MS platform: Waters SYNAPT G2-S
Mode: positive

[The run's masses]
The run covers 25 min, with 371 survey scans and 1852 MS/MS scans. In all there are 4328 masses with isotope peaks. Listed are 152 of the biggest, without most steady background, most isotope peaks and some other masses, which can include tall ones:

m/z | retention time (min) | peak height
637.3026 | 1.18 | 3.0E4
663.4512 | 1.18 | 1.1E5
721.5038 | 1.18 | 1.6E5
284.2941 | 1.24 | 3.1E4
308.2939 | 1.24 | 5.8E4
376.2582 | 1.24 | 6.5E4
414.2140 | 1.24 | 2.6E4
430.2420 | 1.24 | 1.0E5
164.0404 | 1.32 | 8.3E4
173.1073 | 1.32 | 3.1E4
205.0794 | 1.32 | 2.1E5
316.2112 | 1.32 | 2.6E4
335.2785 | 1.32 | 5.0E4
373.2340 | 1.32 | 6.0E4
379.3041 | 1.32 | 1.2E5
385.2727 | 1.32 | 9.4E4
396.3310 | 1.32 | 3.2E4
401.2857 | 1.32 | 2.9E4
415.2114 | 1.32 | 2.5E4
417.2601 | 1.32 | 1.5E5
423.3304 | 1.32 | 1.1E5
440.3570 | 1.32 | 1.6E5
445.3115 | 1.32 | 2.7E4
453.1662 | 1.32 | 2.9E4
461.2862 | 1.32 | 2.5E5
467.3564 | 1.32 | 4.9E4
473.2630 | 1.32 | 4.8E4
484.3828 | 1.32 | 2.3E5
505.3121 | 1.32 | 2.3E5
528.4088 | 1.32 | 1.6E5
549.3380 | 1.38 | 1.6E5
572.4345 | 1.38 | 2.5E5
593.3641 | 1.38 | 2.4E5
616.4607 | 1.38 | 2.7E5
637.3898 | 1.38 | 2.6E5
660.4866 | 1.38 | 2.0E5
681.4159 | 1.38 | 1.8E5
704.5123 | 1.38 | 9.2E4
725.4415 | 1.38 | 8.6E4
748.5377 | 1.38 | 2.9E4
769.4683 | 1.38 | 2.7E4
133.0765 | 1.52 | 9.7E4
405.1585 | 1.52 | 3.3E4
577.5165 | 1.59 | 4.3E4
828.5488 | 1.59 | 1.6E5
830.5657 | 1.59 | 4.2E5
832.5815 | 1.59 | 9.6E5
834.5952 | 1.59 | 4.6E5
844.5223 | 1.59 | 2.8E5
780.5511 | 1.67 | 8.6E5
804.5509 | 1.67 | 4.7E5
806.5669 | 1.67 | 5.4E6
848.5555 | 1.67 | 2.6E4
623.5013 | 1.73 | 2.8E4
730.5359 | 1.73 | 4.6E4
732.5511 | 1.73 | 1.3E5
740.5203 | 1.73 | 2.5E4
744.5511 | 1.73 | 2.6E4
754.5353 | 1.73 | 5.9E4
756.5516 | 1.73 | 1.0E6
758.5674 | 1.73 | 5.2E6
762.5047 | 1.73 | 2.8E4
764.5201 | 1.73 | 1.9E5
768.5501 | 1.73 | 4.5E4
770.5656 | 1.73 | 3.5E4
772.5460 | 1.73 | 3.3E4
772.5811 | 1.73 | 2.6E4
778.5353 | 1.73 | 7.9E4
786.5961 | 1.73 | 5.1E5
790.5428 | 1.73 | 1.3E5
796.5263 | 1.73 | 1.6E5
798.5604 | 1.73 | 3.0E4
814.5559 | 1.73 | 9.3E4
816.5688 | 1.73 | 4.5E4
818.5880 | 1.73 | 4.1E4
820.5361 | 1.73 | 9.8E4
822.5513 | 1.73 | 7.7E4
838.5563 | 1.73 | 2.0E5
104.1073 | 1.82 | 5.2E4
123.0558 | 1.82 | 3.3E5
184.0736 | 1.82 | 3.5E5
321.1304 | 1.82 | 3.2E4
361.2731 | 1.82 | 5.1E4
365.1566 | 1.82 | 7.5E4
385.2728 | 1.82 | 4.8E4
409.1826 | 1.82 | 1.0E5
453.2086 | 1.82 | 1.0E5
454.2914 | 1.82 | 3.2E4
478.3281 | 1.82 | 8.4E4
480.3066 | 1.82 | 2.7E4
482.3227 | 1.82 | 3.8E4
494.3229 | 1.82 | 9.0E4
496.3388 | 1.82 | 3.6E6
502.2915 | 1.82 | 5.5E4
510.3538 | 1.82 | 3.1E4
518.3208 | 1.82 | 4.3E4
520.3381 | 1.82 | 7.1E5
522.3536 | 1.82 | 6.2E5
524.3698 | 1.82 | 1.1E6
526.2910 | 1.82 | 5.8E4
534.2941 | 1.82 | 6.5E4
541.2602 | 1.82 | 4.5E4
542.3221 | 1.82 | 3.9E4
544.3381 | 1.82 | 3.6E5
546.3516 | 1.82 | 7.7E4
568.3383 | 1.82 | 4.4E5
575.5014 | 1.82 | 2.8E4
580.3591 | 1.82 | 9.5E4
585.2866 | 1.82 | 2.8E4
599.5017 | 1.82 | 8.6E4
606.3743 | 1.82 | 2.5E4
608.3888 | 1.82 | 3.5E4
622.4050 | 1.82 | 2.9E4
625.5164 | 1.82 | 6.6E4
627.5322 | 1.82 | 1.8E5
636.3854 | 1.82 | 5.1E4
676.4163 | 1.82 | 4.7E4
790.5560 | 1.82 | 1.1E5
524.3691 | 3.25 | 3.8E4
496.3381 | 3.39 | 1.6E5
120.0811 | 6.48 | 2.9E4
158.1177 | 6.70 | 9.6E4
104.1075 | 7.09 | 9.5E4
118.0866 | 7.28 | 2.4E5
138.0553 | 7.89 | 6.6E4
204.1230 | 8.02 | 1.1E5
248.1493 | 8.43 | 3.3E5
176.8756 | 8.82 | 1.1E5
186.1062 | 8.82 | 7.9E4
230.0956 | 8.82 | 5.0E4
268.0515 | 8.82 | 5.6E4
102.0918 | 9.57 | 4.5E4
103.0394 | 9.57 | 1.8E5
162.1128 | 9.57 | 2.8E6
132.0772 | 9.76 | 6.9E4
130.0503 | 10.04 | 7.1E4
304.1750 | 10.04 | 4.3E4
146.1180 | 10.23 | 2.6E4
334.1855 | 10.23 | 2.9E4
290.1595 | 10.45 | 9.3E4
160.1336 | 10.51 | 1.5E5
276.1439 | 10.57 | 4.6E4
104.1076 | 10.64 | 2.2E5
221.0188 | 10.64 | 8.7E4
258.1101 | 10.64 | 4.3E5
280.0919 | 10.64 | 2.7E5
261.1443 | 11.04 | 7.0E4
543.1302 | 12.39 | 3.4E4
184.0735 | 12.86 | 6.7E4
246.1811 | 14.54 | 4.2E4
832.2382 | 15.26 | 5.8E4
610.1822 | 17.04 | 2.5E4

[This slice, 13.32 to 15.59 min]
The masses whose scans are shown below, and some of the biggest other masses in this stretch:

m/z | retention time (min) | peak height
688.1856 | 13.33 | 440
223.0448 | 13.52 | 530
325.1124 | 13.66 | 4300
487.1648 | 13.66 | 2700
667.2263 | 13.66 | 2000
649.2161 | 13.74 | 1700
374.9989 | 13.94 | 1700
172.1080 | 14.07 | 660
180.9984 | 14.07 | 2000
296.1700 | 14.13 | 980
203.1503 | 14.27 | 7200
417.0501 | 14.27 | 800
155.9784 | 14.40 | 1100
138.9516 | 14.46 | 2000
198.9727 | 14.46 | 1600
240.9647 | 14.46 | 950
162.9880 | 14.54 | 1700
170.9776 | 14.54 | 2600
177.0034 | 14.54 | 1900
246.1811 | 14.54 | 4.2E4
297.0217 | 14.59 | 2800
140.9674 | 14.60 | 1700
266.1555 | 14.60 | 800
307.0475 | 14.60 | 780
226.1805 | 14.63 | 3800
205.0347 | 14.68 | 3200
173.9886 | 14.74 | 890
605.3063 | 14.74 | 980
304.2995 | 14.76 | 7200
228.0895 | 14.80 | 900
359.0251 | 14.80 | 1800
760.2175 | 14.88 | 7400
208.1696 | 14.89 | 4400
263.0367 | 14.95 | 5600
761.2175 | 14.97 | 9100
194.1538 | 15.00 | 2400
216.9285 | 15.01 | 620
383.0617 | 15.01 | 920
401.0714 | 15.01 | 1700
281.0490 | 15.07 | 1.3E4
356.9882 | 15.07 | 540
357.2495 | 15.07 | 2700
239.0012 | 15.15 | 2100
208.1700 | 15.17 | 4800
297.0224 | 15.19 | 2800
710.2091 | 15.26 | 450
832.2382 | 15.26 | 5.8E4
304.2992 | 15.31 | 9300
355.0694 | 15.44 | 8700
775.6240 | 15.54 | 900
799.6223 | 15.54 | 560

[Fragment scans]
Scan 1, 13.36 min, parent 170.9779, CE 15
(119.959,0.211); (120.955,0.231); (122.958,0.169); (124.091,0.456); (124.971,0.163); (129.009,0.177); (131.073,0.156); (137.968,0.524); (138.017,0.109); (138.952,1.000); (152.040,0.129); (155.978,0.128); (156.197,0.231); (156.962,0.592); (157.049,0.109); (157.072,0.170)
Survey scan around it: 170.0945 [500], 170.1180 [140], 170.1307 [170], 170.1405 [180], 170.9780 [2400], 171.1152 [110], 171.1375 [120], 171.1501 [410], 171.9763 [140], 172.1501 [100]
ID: Reads as inorganic or metal-containing ion. This scan alone may not settle the call. The spectrum may be mixed.

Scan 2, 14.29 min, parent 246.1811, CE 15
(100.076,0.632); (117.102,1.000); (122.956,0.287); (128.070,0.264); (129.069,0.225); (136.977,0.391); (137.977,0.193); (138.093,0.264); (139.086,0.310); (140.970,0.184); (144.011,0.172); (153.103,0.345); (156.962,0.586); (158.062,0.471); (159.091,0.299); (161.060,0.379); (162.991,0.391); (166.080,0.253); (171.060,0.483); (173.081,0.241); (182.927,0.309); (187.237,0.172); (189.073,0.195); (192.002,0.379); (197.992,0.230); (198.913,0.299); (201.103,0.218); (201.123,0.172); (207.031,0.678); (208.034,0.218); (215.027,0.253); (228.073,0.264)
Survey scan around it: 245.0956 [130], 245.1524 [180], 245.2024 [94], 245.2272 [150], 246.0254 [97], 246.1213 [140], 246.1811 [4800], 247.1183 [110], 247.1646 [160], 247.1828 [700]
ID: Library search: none. No confident formula. Losses from the precursor: C2H7N to 201.123. Low-mass fragments fit 117.102 C5H13N2O+.

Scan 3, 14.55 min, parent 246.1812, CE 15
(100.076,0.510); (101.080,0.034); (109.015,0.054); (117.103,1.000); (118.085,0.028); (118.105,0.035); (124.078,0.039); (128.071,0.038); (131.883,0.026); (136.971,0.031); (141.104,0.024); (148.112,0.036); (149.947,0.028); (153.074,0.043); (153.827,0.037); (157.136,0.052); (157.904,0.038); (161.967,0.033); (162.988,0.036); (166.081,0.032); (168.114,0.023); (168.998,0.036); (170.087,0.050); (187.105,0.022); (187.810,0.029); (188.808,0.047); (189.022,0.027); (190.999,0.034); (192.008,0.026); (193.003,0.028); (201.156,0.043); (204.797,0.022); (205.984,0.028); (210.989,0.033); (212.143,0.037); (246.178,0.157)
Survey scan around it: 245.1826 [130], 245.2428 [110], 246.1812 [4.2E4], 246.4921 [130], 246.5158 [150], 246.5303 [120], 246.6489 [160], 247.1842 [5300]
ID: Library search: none. Ranked ion formulas (unconfirmed): C11H24N3O3+ 0.10. Low-mass fragments fit 117.103 C5H13N2O+.

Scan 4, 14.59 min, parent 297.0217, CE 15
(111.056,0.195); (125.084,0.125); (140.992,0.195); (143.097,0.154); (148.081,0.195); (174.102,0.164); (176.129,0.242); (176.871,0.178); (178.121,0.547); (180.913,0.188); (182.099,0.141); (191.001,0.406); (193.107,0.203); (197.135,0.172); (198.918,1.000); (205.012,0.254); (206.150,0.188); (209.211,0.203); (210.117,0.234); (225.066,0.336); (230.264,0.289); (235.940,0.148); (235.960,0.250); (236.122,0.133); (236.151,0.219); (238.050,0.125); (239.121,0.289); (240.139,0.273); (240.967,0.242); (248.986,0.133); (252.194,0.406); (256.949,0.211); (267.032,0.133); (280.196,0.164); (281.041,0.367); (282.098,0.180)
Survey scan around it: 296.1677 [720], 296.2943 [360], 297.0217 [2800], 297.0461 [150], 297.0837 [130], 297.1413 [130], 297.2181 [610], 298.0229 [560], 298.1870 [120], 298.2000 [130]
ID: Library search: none. No confident formula. The spectrum may be mixed.

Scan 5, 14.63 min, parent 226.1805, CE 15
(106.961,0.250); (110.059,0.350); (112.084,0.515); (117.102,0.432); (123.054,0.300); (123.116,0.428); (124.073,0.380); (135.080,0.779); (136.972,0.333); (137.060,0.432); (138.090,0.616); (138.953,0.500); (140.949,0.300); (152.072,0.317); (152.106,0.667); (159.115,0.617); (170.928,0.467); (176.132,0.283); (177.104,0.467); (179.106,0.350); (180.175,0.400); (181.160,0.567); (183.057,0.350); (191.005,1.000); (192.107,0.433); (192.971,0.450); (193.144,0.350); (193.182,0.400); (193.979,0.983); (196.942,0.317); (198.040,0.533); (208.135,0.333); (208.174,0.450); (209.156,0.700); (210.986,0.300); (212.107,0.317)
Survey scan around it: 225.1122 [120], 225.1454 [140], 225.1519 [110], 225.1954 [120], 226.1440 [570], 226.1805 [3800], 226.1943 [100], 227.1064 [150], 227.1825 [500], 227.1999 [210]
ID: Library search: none. No confident formula. Losses from the precursor: CH3NO to 181.160, CH2O2 to 180.175.

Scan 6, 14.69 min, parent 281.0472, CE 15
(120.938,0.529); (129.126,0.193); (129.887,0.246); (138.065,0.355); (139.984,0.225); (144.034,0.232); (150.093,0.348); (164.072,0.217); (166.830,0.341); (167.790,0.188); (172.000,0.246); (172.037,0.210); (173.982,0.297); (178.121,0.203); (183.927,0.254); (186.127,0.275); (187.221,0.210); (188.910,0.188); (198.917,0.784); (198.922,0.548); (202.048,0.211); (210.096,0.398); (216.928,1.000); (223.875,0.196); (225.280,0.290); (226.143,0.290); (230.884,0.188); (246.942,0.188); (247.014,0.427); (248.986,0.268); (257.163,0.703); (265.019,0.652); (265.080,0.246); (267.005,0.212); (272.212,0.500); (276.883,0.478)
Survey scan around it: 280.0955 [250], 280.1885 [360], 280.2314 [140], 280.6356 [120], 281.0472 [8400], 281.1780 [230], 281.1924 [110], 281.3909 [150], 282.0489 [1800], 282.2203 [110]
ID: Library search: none. No confident formula.

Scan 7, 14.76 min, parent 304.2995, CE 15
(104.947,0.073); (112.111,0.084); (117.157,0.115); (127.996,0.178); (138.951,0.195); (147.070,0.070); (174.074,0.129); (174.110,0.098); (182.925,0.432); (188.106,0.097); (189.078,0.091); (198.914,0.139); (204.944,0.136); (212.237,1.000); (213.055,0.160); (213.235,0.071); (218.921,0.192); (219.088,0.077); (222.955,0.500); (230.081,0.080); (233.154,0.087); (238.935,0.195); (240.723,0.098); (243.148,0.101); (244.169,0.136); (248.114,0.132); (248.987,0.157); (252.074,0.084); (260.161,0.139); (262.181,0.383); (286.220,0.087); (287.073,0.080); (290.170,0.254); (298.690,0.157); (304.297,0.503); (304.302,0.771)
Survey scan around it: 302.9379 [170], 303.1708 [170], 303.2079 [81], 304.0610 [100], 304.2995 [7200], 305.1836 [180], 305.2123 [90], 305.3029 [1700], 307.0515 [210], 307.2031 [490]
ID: [M]+ of C21H38N; a weak lead is Benzododecinium, CCCCCCCCCCCC[N+](C)(C)Cc1ccccc1 or something close to it. Much of the strong signal is not assigned to this ion.

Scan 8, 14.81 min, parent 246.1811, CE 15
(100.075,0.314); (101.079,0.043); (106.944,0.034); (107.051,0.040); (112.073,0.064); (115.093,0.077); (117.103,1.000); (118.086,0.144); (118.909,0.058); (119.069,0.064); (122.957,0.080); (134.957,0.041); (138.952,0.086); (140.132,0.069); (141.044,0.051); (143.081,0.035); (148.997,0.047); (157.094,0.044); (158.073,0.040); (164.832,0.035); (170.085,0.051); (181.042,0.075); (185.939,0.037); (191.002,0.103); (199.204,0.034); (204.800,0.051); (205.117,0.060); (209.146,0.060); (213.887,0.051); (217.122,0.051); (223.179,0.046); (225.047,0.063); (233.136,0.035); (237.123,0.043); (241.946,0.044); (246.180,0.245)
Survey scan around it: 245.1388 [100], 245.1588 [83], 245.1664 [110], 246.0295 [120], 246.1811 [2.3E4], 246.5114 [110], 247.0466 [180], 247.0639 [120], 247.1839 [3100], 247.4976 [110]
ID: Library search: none. Ranked ion formulas (unconfirmed): C11H24N3O3+ 0.34. Low-mass fragments fit 118.086 C5H12NO2+, 117.103 C5H13N2O+.

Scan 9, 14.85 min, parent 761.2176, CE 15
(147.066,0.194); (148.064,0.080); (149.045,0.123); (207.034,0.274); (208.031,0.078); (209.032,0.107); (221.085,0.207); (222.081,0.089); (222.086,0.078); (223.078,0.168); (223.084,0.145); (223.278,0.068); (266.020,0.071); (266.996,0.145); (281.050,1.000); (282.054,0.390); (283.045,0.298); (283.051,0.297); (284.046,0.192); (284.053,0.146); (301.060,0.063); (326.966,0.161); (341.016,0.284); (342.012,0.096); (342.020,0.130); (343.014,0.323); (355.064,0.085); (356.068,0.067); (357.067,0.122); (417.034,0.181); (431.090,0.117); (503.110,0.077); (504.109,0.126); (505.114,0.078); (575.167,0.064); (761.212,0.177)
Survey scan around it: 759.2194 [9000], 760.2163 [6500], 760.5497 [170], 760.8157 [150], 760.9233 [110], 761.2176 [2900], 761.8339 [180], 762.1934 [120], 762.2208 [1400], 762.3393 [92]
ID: Reads as siloxane background ion.

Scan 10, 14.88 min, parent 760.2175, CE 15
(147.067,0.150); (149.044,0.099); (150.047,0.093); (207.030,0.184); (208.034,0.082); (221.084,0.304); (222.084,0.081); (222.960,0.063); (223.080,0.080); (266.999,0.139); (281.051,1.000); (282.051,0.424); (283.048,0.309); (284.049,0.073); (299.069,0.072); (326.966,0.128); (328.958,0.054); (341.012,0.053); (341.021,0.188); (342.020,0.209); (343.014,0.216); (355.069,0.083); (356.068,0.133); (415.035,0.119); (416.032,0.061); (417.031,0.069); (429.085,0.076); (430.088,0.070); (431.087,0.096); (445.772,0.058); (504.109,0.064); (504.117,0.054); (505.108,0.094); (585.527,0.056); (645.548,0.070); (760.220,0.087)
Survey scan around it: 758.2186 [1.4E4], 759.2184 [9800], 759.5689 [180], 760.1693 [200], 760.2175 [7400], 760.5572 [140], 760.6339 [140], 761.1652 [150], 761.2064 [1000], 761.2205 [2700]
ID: Reads as siloxane background ion.

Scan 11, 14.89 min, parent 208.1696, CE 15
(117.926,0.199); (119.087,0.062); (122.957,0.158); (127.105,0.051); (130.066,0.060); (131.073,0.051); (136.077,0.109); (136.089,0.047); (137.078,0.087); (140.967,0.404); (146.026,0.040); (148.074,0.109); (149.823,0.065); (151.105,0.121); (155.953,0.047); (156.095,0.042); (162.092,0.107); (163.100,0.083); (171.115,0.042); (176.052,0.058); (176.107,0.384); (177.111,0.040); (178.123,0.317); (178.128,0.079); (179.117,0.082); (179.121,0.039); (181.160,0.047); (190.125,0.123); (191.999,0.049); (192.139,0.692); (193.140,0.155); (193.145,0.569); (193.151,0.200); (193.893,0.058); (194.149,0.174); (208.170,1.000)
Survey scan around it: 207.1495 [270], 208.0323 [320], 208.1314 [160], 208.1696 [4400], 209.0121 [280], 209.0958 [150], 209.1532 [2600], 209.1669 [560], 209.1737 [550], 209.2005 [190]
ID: Best ion formula, uncertain: C13H22NO+.

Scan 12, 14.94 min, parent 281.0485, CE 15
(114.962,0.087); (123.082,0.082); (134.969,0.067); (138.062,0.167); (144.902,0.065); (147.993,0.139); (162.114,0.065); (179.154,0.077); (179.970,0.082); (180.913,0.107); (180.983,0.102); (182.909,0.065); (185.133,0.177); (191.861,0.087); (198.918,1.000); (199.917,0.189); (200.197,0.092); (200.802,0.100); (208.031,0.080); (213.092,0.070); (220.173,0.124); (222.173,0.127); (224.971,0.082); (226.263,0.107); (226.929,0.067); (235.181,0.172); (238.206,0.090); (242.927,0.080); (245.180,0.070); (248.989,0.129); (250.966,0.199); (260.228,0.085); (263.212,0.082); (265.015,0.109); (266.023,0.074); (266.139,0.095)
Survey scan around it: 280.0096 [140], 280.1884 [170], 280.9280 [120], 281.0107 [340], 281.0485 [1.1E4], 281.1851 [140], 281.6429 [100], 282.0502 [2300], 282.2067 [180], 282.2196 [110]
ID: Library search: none. No confident formula. Low-mass fragments fit 123.082 C8H11O+.

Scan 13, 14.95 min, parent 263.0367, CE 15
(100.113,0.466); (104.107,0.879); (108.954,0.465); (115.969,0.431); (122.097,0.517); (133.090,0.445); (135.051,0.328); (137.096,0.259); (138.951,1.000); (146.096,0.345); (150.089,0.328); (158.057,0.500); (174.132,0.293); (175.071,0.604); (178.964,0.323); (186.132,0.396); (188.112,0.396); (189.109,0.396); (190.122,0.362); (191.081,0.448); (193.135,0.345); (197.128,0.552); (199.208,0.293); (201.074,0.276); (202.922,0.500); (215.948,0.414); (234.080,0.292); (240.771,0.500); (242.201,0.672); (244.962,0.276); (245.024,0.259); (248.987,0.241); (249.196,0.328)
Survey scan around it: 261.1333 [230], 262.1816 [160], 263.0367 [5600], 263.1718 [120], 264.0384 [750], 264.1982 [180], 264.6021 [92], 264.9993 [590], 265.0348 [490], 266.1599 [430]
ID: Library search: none. No confident formula.

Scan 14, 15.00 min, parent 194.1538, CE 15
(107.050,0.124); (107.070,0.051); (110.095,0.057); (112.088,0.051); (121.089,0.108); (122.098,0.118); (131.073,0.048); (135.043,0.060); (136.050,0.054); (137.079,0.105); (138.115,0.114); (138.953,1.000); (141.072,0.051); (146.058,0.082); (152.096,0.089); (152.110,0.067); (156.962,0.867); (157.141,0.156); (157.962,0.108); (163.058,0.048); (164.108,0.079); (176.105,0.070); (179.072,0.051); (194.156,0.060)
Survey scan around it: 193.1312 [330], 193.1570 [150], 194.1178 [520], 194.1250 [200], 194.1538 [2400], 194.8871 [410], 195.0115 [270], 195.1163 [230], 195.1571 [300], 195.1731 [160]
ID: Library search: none. No confident formula. Low-mass fragments fit 107.050 C7H7O+. The spectrum may be mixed.

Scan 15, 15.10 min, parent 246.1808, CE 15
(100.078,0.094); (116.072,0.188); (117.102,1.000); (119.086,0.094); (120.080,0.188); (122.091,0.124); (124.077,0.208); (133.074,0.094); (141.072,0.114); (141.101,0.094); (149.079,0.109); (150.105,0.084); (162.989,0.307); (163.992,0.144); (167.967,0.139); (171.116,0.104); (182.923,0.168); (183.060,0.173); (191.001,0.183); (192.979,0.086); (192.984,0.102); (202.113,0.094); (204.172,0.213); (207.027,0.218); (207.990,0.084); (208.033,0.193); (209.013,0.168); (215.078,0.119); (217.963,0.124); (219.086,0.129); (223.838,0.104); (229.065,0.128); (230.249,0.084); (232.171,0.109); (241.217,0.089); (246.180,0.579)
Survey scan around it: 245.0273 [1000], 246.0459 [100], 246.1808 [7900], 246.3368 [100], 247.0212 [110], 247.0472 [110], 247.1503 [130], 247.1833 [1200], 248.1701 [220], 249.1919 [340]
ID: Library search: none. No confident formula. Losses from the precursor: C2H2O to 204.172. Low-mass fragments fit 117.102 C5H13N2O+, 116.072 C5H10NO2+.

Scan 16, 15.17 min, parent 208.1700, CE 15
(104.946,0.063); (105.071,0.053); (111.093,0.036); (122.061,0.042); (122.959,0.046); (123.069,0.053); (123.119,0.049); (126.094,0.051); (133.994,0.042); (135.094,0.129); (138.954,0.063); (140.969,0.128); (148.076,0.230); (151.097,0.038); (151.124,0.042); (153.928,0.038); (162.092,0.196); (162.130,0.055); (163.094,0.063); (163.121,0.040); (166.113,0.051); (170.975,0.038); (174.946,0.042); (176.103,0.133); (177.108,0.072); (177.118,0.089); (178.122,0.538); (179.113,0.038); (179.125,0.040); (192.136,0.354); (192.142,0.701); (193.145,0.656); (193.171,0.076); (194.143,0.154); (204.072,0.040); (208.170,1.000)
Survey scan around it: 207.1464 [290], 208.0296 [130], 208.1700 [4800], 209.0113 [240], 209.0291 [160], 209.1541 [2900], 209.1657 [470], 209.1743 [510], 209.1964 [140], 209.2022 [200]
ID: Best ion formula, uncertain: C13H22NO+. This scan alone may not settle the call.

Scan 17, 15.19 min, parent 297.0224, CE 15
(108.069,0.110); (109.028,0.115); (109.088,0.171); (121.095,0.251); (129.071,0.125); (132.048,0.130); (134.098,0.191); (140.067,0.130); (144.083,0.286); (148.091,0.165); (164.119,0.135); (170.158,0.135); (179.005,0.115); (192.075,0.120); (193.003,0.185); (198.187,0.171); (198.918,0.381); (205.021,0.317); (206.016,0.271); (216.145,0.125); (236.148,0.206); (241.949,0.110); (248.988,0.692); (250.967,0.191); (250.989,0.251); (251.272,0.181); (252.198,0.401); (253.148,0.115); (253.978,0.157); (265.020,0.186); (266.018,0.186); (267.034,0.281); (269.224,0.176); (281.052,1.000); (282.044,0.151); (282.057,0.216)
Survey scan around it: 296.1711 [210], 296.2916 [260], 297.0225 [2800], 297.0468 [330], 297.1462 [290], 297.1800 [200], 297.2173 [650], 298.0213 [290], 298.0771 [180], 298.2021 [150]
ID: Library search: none. No confident formula. The spectrum may be mixed.

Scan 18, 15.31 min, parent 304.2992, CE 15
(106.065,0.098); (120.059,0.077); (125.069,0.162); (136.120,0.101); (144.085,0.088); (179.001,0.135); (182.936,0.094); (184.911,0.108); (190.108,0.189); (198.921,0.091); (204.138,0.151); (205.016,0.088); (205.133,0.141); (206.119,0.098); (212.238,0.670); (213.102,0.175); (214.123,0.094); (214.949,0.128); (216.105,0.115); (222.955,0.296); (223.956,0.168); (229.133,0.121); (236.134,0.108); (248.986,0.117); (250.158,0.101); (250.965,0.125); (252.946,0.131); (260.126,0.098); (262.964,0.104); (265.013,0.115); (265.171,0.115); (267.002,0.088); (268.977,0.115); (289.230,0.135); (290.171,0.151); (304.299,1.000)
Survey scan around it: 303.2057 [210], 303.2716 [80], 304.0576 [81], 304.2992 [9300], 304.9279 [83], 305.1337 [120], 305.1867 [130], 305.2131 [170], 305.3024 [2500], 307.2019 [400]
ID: [M]+ of C21H38N; a weak lead is Benzododecinium, CCCCCCCCCCCC[N+](C)(C)Cc1ccccc1 or something close to it. Much of the strong signal is not assigned to this ion.

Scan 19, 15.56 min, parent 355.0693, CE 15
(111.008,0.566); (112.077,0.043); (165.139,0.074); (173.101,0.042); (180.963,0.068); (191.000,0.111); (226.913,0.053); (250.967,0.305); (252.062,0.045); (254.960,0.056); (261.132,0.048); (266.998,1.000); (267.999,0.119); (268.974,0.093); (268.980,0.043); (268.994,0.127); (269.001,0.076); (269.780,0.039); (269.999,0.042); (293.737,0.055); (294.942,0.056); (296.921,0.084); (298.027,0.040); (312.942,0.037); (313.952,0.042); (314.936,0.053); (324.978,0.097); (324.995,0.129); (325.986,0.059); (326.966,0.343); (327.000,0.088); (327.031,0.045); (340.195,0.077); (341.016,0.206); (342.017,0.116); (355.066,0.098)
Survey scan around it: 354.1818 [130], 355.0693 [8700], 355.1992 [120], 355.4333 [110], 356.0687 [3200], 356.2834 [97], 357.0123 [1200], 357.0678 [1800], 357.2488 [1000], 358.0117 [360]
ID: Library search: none. No confident formula. Low-mass fragments fit 111.008 C5H3O3+.

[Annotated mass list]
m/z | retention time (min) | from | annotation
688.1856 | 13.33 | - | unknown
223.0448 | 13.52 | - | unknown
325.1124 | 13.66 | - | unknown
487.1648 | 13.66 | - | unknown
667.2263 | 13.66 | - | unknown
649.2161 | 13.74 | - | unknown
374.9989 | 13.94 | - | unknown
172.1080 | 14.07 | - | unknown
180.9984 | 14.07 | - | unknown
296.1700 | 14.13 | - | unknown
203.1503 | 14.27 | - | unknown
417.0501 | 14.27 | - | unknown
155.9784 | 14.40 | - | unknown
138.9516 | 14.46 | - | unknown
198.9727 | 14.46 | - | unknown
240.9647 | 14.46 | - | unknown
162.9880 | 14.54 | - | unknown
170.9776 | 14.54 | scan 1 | probably an inorganic or metal-containing ion
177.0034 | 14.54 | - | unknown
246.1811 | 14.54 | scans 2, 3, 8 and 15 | unknown
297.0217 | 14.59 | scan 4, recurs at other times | unknown (perhaps background, or a peak's tail)
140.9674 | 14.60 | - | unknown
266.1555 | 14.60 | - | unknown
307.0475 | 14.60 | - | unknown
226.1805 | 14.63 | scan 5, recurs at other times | unknown (perhaps background, or a peak's tail)
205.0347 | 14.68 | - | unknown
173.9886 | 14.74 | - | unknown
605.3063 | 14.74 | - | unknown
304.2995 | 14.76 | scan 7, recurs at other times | tentatively Benzododecinium or an isomer, C21H38N [M]+ (the spectrum may be mixed), usually a lab contaminant (perhaps background, or a peak's tail)
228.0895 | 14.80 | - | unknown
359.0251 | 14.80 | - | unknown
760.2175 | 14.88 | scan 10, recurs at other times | probably a siloxane background ion (perhaps background, or a peak's tail)
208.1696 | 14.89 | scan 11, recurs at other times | tentatively C13H22NO+ (perhaps background, or a peak's tail)
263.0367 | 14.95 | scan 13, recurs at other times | unknown (perhaps background, or a peak's tail)
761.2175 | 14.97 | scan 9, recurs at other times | probably a siloxane background ion (perhaps background, or a peak's tail)
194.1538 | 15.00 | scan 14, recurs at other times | unknown (perhaps background, or a peak's tail)
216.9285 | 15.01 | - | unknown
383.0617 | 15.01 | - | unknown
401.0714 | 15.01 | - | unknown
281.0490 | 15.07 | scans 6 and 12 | unknown
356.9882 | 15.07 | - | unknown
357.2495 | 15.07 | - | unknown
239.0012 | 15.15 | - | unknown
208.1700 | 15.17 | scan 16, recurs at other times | tentatively C13H22NO+ (perhaps background, or a peak's tail)
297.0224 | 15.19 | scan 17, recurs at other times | unknown (perhaps background, or a peak's tail)
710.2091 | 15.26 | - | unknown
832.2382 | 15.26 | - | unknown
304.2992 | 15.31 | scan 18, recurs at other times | tentatively Benzododecinium or an isomer, C21H38N [M]+ (the spectrum may be mixed), usually a lab contaminant (perhaps background, or a peak's tail)
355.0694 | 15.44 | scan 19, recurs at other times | unknown (perhaps background, or a peak's tail)
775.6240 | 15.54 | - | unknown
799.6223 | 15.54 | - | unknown